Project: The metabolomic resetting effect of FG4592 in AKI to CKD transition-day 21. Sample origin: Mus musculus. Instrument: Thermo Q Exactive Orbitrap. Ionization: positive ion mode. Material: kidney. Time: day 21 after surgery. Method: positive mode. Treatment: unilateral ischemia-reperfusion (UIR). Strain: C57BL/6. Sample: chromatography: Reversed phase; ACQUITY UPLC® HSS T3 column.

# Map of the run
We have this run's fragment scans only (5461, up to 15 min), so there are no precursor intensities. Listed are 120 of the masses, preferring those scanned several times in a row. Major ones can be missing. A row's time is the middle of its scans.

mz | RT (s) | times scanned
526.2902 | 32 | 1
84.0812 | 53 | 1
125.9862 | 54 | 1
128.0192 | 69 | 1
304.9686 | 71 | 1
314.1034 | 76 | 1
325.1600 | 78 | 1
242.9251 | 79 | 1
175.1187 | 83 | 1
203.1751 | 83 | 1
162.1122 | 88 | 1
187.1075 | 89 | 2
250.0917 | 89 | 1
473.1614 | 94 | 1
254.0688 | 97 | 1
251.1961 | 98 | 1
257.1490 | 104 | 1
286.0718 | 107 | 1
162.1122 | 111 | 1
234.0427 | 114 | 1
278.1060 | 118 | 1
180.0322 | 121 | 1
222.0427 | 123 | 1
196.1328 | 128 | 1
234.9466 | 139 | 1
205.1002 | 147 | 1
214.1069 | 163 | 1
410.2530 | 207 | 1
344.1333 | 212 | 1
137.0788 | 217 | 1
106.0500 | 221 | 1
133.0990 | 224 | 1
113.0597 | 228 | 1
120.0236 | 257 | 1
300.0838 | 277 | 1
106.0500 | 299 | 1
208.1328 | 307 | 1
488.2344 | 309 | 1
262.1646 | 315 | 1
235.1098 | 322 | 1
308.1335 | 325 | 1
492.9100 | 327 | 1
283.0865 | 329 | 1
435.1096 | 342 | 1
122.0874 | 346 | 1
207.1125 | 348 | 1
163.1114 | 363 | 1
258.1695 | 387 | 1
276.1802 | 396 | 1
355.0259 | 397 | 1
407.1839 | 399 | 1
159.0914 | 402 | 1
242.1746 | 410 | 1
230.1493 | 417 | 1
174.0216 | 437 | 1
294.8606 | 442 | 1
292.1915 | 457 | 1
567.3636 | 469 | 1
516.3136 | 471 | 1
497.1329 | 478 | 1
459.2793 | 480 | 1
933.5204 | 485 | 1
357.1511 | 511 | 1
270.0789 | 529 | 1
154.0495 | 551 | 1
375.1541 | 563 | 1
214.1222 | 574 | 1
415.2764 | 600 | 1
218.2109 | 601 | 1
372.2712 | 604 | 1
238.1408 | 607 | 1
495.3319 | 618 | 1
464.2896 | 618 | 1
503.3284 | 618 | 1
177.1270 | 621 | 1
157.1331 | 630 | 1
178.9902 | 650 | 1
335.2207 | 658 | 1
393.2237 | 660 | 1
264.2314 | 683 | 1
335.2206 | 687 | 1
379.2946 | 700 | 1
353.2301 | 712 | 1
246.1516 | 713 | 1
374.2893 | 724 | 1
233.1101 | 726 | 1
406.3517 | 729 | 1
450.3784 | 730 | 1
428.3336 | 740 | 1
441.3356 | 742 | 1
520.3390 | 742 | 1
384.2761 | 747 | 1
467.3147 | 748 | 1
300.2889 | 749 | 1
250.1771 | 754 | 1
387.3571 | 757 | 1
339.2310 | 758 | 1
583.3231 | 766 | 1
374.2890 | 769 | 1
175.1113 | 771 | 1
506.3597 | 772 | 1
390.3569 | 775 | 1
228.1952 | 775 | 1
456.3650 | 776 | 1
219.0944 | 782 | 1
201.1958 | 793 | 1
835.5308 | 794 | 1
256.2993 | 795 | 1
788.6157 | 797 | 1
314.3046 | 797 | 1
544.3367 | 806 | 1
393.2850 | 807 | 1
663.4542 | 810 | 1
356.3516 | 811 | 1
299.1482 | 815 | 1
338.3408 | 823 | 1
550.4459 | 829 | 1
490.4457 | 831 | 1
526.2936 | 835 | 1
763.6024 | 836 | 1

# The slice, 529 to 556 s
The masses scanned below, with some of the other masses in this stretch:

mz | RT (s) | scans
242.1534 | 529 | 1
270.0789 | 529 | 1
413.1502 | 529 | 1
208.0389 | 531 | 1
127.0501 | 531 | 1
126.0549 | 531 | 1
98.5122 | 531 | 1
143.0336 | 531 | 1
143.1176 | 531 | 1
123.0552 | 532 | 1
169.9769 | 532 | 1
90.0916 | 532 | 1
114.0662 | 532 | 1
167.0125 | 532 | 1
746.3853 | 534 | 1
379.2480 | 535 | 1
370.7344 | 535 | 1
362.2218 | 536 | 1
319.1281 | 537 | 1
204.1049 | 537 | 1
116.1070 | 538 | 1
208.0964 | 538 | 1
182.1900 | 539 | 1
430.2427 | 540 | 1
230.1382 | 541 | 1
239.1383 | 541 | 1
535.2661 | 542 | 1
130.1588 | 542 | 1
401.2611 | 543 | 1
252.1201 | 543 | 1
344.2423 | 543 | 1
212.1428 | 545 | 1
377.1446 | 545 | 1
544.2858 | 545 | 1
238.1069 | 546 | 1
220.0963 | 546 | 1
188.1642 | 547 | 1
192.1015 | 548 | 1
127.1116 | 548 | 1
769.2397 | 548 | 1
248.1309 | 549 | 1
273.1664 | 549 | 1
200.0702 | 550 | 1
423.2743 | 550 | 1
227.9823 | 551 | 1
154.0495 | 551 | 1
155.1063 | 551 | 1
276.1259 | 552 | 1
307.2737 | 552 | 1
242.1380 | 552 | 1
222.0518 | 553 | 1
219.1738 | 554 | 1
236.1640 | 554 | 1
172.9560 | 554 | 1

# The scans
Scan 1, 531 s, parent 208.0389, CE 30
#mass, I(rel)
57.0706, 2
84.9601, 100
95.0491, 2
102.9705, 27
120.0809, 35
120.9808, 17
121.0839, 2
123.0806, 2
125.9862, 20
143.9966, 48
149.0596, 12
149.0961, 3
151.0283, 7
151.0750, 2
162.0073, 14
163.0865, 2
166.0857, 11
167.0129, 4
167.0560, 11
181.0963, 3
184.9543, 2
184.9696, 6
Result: Probably not a sample metabolite as such: calcium adduct ion, CaC7H10N3O2+.

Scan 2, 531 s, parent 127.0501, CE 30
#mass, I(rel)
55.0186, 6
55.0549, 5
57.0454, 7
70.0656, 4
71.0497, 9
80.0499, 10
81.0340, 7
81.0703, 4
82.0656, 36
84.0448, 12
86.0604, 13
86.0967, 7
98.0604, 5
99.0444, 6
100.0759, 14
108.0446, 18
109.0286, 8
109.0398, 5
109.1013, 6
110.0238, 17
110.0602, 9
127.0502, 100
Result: Likely formula C5H6N2O2 ([M+H]+, ion C5H7N2O2+). The spectrum may be mixed.

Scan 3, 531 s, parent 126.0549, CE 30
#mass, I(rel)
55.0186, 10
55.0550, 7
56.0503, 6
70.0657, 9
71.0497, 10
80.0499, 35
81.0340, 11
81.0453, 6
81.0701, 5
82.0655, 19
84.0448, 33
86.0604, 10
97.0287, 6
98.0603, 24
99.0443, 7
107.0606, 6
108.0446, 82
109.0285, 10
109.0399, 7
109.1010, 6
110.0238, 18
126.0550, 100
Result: Likely formula C6H7NO2 ([M+H]+, ion C6H8NO2+).
Fragment ions:
- m/z 55.0186 C3H3O+ (loss of C3H5NO)
- m/z 55.0550 C4H7+ (loss of C2HNO2)
- m/z 56.0503 C3H6N+ (loss of C3H2O2)
- m/z 70.0657 C4H8N+ (loss of C2O2)
- m/z 71.0497 C4H7O+ (loss of C2HNO)
- m/z 80.0499 C5H6N+ (loss of CH2O2)
- m/z 81.0340 C5H5O+ (loss of CH3NO)
- m/z 82.0655 C5H8N+ (loss of CO2)
- m/z 84.0448 C4H6NO+ (loss of C2H2O)
- m/z 97.0287 C5H5O2+ (loss of CH3N)
- m/z 98.0603 C5H8NO+ (loss of CO)
- m/z 99.0443 C5H7O2+ (loss of HCN)
- m/z 108.0446 C6H6NO+ (loss of H2O)
- m/z 109.0285 C6H5O2+ (loss of NH3)
- m/z 110.0238 C5H4NO2+ (loss of CH4)
- m/z 126.0550 C6H8NO2+ precursor

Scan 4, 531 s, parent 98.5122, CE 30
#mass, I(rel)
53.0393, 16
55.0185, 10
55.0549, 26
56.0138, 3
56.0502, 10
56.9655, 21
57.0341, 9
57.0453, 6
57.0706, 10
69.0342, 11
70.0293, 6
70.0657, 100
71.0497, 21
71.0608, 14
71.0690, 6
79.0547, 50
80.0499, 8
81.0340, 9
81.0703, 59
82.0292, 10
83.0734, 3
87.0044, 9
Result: Not annotated. The spectrum may be mixed.

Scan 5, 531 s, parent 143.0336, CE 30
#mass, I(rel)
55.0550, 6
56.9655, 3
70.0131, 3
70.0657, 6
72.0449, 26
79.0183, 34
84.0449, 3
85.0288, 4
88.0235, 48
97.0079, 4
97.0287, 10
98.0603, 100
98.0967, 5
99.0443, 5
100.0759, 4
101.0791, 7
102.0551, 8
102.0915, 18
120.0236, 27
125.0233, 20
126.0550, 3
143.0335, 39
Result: Likely formula C6H6O4 ([M+H]+, ion C6H7O4+). Much of the strong signal is not assigned to this ion. The spectrum may be mixed.

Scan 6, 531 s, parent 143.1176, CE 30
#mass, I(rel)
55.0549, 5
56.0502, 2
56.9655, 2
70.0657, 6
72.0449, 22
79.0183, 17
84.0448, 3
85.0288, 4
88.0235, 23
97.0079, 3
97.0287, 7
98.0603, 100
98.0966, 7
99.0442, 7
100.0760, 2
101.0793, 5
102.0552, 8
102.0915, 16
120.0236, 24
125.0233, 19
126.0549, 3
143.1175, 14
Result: Tentative composition C7H15N2O+. The spectrum may be mixed.
Fragment ions:
- m/z 55.0549 C4H7+ (loss of C3H8N2O)
- m/z 70.0657 C4H8N+ (loss of C3H7NO)
- m/z 72.0449 C3H6NO+ (loss of C4H9N)
- m/z 98.0603 C5H8NO+ (loss of C2H7N)
- m/z 98.0966 C6H12N+ (loss of CH3NO)
- m/z 102.0915 C5H12NO+ (loss of C2H3N)
- m/z 143.1175 C7H15N2O+ precursor

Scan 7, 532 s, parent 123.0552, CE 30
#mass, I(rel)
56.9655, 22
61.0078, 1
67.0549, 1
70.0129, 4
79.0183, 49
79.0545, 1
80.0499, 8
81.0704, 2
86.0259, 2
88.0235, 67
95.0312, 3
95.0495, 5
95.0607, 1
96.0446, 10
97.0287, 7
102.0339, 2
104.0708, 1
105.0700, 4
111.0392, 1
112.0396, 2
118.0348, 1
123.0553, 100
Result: Likely formula C6H6N2O ([M+H]+, ion C6H7N2O+).

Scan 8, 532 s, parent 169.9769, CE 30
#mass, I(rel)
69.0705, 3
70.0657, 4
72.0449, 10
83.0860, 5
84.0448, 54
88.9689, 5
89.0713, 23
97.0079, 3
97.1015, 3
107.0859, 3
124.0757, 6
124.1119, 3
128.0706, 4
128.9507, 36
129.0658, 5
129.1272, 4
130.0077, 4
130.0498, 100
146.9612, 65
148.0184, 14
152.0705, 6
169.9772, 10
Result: Probably not a sample metabolite as such: iron adduct ion, FeC4H6N2O2+.

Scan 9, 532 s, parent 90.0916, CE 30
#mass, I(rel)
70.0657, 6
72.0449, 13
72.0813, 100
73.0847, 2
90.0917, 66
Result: Likely formula C4H11NO ([M+H]+, ion C4H12NO+).
Fragment ions:
- m/z 72.0813 C4H10N+ (loss of H2O)
- m/z 90.0917 C4H12NO+ precursor
Candidates for C4H11NO [M+H]+, with the chance of each:
- Dimethylethanolamine, CN(C)CCO 46%
- none of these 54%

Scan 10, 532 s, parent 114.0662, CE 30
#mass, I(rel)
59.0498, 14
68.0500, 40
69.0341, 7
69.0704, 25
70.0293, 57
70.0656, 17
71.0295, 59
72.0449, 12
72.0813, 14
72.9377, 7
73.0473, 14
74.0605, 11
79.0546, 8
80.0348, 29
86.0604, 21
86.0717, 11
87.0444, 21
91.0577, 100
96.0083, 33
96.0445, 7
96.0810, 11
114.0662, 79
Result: Tentative composition C4H8N3O+. The call may need more than this one scan. The spectrum may be mixed.

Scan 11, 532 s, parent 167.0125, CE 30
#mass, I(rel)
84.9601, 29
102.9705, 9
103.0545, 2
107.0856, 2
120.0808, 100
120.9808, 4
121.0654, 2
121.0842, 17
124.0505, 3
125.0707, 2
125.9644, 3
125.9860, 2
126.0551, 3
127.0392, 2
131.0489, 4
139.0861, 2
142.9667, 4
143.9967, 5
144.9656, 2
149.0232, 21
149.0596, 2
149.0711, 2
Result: Unassigned. The spectrum may be mixed.

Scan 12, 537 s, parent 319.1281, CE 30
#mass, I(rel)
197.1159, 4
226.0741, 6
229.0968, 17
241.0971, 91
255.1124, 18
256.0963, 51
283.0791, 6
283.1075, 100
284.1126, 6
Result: Likely formula C16H18N2O5 ([M+H]+, ion C16H19N2O5+).
Fragment ions:
- m/z 229.0968 C13H13N2O2+ (loss of C3H6O3)
- m/z 241.0971 C14H13N2O2+ (loss of C2H6O3)
- m/z 255.1124 C15H15N2O2+ (loss of CH2O2 + H2O)
- m/z 256.0963 C15H14NO3+ (loss of CH5NO2)
- m/z 283.1075 C16H15N2O3+ (loss of 2 H2O)
Candidates for C16H18N2O5 [M+H]+, with the chance of each:
- C=CC1=C(C)C(=O)NC1(O)C=C1NC(=O)C(CCC(=O)O)=C1C 19%
- C=CC1=C(C)C(=O)NC1=CC1(O)NC(=O)C(CCC(=O)O)=C1C 8%
- C=CC1=C(C)C(O)(C=C2NC(=O)C(CCC(=O)O)=C2C)NC1=O 6%
- none of these 67%

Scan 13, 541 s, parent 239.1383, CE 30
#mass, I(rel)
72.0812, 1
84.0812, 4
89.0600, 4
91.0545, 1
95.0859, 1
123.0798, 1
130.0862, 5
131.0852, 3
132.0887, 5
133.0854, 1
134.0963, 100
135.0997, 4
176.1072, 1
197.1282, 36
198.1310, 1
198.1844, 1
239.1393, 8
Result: Likely formula C12H18N2O3 ([M+H]+, ion C12H19N2O3+).
Fragment ions:
- m/z 130.0862 C6H12NO2+
- m/z 134.0963 C9H12N+
- m/z 197.1282 C10H17N2O2+ (loss of C2H2O)
- m/z 239.1393 C12H19N2O3+ precursor
Candidates for C12H18N2O3 [M+H]+, with the chance of each:
- CC(=O)NC(CCCCn1cccc1)C(=O)O (in silico) 20%
- none of these 80%

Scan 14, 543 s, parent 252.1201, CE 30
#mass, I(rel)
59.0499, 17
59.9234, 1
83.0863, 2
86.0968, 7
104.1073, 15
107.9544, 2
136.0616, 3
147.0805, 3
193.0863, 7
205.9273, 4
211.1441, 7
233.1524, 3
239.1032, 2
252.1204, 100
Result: The ion is C11H19NNaO4+. Likely class: Carboxylic acids and derivatives. Another ion of the same compound would help confirm this.
Fragment ions:
- m/z 59.0499 C3H7O+
- m/z 83.0863 C6H11+
- m/z 86.0968 C5H12N+
- m/z 104.1073 C5H14NO+
- m/z 136.0616 C4H10NO4+
- m/z 147.0805 C10H11O+
- m/z 193.0863 C11H13O3+
- m/z 252.1204 C11H19NNaO4+ precursor

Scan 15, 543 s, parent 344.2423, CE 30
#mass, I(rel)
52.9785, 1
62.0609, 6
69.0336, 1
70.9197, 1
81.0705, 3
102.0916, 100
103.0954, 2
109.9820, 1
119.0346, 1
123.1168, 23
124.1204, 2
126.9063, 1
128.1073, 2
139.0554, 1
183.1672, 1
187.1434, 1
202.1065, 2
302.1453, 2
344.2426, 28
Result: Likely formula C18H33NO5 ([M+H]+, ion C18H34NO5+).
Fragment ions:
- m/z 62.0609 C2H8NO+
- m/z 102.0916 C5H12NO+
- m/z 123.1168 C9H15+
- m/z 344.2426 C18H34NO5+ precursor
Candidates for C18H33NO5 [M+H]+, with the chance of each:
- CCCOC(=O)CCC(=O)OC1CC(C)(C)N(CCO)C(C)(C)C1 (in silico) 7%
- CC(C)OC(=O)CCC(=O)OC1CC(C)(C)N(CCO)C(C)(C)C1 (in silico) 4%
- none of these 89%

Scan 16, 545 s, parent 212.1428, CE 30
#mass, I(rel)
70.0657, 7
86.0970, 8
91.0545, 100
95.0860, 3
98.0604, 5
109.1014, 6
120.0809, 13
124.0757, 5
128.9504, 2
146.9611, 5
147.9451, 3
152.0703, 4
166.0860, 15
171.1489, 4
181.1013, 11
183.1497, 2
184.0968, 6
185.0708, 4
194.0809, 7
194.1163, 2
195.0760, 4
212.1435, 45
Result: Likely formula C15H17N ([M+H]+, ion C15H18N+). Likely class: Benzene and substituted derivatives.
Fragment ions:
- m/z 70.0657 C4H8N+
- m/z 86.0970 C5H12N+
- m/z 91.0545 C7H7+
- m/z 109.1014 C8H13+
- m/z 120.0809 C8H10N+ (loss of C7H8)
- m/z 181.1013 C14H13+ (loss of CH5N)
- m/z 212.1435 C15H18N+ precursor
Candidates for C15H17N [M+H]+, with the chance of each:
- dibemethine, CN(Cc1ccccc1)Cc1ccccc1 44%
- none of these 56%

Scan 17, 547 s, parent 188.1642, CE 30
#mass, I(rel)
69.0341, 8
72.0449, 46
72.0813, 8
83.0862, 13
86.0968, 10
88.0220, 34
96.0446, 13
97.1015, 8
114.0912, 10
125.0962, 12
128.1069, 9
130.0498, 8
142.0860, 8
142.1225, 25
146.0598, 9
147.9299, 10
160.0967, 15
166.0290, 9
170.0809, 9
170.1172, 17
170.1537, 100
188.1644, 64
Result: The ion is C10H22NO2+.
Fragment ions:
- m/z 69.0341 C4H5O+
- m/z 72.0449 C3H6NO+
- m/z 72.0813 C4H10N+
- m/z 83.0862 C6H11+
- m/z 86.0968 C5H12N+
- m/z 97.1015 C7H13+ (loss of C3H9NO2)
- m/z 114.0912 C6H12NO+ (loss of C4H10O)
- m/z 125.0962 C8H13O+
- m/z 128.1069 C7H14NO+ (loss of C3H8O)
- m/z 142.1225 C8H16NO+ (loss of C2H6O)
- m/z 170.1537 C10H20NO+ (loss of H2O)
- m/z 188.1644 C10H22NO2+ precursor

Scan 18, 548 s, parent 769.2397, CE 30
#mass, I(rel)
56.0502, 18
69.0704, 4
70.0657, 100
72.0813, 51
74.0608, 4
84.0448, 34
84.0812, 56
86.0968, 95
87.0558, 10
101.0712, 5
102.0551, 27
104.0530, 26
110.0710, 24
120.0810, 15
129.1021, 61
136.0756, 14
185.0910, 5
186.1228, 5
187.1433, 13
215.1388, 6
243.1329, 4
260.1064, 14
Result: Small ions: 136.0756 C8H10NO+, 129.1021 C6H13N2O+, 120.0810 C8H10N+, 110.0710 C5H8N3+, 102.0551 C4H8NO2+, 87.0558 C3H7N2O+, 86.0968 C5H12N+, 84.0812 C5H10N+, 84.0448 C4H6NO+, 72.0813 C4H10N+, 70.0657 C4H8N+. The spectrum may be mixed.

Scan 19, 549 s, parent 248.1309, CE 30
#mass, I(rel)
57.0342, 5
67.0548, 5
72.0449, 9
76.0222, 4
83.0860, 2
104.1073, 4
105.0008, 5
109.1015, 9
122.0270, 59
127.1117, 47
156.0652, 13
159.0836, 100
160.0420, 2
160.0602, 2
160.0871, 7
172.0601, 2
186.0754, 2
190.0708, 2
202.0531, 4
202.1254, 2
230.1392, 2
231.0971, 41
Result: Likely formula C11H21NO3S ([M+H]+, ion C11H22NO3S+).
Fragment ions:
- m/z 57.0342 C3H5O+
- m/z 67.0548 C5H7+
- m/z 72.0449 C3H6NO+
- m/z 76.0222 C2H6NS+
- m/z 105.0008 C3H5O2S+
- m/z 109.1015 C8H13+
- m/z 122.0270 C3H8NO2S+
- m/z 127.1117 C8H15O+
- m/z 156.0652 C7H10NO3+
- m/z 159.0836 C8H15OS+ (loss of C3H7NO2)
Candidates for C11H21NO3S [M+H]+, with the chance of each:
- CCCCCC(=O)CCSCC(N)C(=O)O (in silico) 10%
- none of these 90%

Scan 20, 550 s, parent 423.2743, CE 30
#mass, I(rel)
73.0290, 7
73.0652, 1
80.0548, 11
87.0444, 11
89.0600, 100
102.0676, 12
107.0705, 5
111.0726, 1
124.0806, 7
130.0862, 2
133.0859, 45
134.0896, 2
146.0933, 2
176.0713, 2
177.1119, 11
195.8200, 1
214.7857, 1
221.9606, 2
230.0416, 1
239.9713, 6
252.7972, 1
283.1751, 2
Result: Tentative formulas, best first: C24H39O6+ 0.30. Small ions: 133.0859 C6H13O3+, 89.0600 C4H9O2+, 87.0444 C4H7O2+, 73.0290 C3H5O2+.

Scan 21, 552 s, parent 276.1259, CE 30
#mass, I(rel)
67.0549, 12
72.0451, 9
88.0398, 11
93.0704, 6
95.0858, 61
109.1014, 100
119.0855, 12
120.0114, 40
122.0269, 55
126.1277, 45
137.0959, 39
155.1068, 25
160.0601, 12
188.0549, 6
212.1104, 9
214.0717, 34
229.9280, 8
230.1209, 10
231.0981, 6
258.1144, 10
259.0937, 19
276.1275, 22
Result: Likely formula C12H21NO4S ([M+H]+, ion C12H22NO4S+).
Fragment ions:
- m/z 67.0549 C5H7+
- m/z 72.0451 C3H6NO+
- m/z 88.0398 C3H6NO2+
- m/z 93.0704 C7H9+
- m/z 95.0858 C7H11+
- m/z 109.1014 C8H13+
- m/z 119.0855 C9H11+
- m/z 120.0114 C3H6NO2S+
- m/z 122.0269 C3H8NO2S+
- m/z 126.1277 C8H16N+
- m/z 137.0959 C9H13O+
- m/z 155.1068 C9H15O2+
- m/z 160.0601 C6H10NO4+
- m/z 212.1104 C11H18NOS+ (loss of CH2O2 + H2O)
- m/z 230.1209 C11H20NO2S+ (loss of CH2O2)
- m/z 276.1275 C12H22NO4S+ precursor

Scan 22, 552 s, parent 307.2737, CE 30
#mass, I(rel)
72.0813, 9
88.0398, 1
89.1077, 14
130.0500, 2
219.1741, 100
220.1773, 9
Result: Likely formula C19H34N2O ([M+H]+, ion C19H35N2O+).
Fragment ions:
- m/z 72.0813 C4H10N+
- m/z 89.1077 C4H13N2+
- m/z 219.1741 C15H23O+ (loss of C4H12N2)
Candidates for C19H34N2O [M+H]+, with the chance of each:
- CN(C)CCNCc1cc(C(C)(C)C)c(O)c(C(C)(C)C)c1 22%
- CC(C)(C)c1cc(CNCCCCN)cc(C(C)(C)C)c1O (in silico) 10%
- none of these 68%

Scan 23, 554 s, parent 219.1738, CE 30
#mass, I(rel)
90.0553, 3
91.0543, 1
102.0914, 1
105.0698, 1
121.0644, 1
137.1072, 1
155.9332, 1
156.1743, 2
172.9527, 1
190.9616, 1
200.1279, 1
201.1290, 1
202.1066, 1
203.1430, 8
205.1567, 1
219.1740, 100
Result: Tentative composition C15H23O+.
Fragment ions:
- m/z 91.0543 C7H7+
- m/z 105.0698 C8H9+
- m/z 121.0644 C8H9O+ (loss of C7H14)
- m/z 203.1430 C14H19O+ (loss of CH4)
- m/z 219.1740 C15H23O+ precursor

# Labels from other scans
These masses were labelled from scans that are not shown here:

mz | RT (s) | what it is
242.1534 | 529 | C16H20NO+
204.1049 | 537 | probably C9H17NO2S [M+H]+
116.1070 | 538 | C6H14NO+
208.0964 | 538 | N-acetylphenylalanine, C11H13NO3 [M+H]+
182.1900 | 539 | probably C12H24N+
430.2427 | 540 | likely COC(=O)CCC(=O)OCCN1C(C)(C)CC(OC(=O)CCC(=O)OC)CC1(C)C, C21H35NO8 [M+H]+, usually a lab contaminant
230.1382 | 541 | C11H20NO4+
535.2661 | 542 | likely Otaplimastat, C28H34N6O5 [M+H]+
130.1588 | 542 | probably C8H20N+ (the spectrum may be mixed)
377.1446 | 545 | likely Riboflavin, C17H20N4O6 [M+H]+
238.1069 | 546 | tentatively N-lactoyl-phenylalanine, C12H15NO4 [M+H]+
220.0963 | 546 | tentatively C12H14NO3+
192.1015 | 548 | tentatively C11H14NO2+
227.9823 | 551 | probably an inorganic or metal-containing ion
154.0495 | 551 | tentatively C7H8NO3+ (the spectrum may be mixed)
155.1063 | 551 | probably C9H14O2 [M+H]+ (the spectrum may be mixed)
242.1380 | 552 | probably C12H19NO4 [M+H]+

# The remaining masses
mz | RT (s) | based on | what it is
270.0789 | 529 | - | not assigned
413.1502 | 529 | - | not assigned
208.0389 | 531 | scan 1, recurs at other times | probably a calcium adduct ion (perhaps background, or a peak's tail)
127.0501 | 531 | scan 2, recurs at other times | probably C5H6N2O2 [M+H]+ (the spectrum may be mixed) (perhaps background, or a peak's tail)
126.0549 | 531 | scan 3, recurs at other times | probably C6H7NO2 [M+H]+ (perhaps background, or a peak's tail)
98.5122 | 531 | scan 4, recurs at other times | not assigned (perhaps background, or a peak's tail)
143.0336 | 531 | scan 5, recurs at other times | probably C6H6O4 [M+H]+ (the spectrum may be mixed) (perhaps background, or a peak's tail)
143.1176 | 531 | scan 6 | tentatively C7H15N2O+ (the spectrum may be mixed)
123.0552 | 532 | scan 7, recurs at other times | probably C6H6N2O [M+H]+ (perhaps background, or a peak's tail)
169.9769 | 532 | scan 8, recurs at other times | probably an iron adduct ion (perhaps background, or a peak's tail)
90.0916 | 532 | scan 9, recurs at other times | probably C4H11NO [M+H]+ (perhaps background, or a peak's tail)
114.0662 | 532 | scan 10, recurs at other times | tentatively C4H8N3O+ (the spectrum may be mixed) (perhaps background, or a peak's tail)
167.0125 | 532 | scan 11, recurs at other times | not assigned (perhaps background, or a peak's tail)
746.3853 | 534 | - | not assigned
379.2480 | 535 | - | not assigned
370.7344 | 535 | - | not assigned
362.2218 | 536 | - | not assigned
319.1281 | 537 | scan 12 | probably C16H18N2O5 [M+H]+
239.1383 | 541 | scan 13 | probably C12H18N2O3 [M+H]+
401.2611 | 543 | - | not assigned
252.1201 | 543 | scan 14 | probably C11H19NNaO4+
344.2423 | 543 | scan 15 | probably C18H33NO5 [M+H]+
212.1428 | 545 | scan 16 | probably C15H17N [M+H]+
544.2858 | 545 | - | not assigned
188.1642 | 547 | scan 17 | C10H22NO2+
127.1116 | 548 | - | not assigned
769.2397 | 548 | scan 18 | not assigned
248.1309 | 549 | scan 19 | probably C11H21NO3S [M+H]+
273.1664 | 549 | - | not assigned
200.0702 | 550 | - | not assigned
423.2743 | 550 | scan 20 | not assigned
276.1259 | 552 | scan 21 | probably C12H21NO4S [M+H]+
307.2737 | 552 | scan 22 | probably C19H34N2O [M+H]+
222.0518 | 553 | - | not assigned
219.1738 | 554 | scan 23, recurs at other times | tentatively C15H23O+ (perhaps background, or a peak's tail)
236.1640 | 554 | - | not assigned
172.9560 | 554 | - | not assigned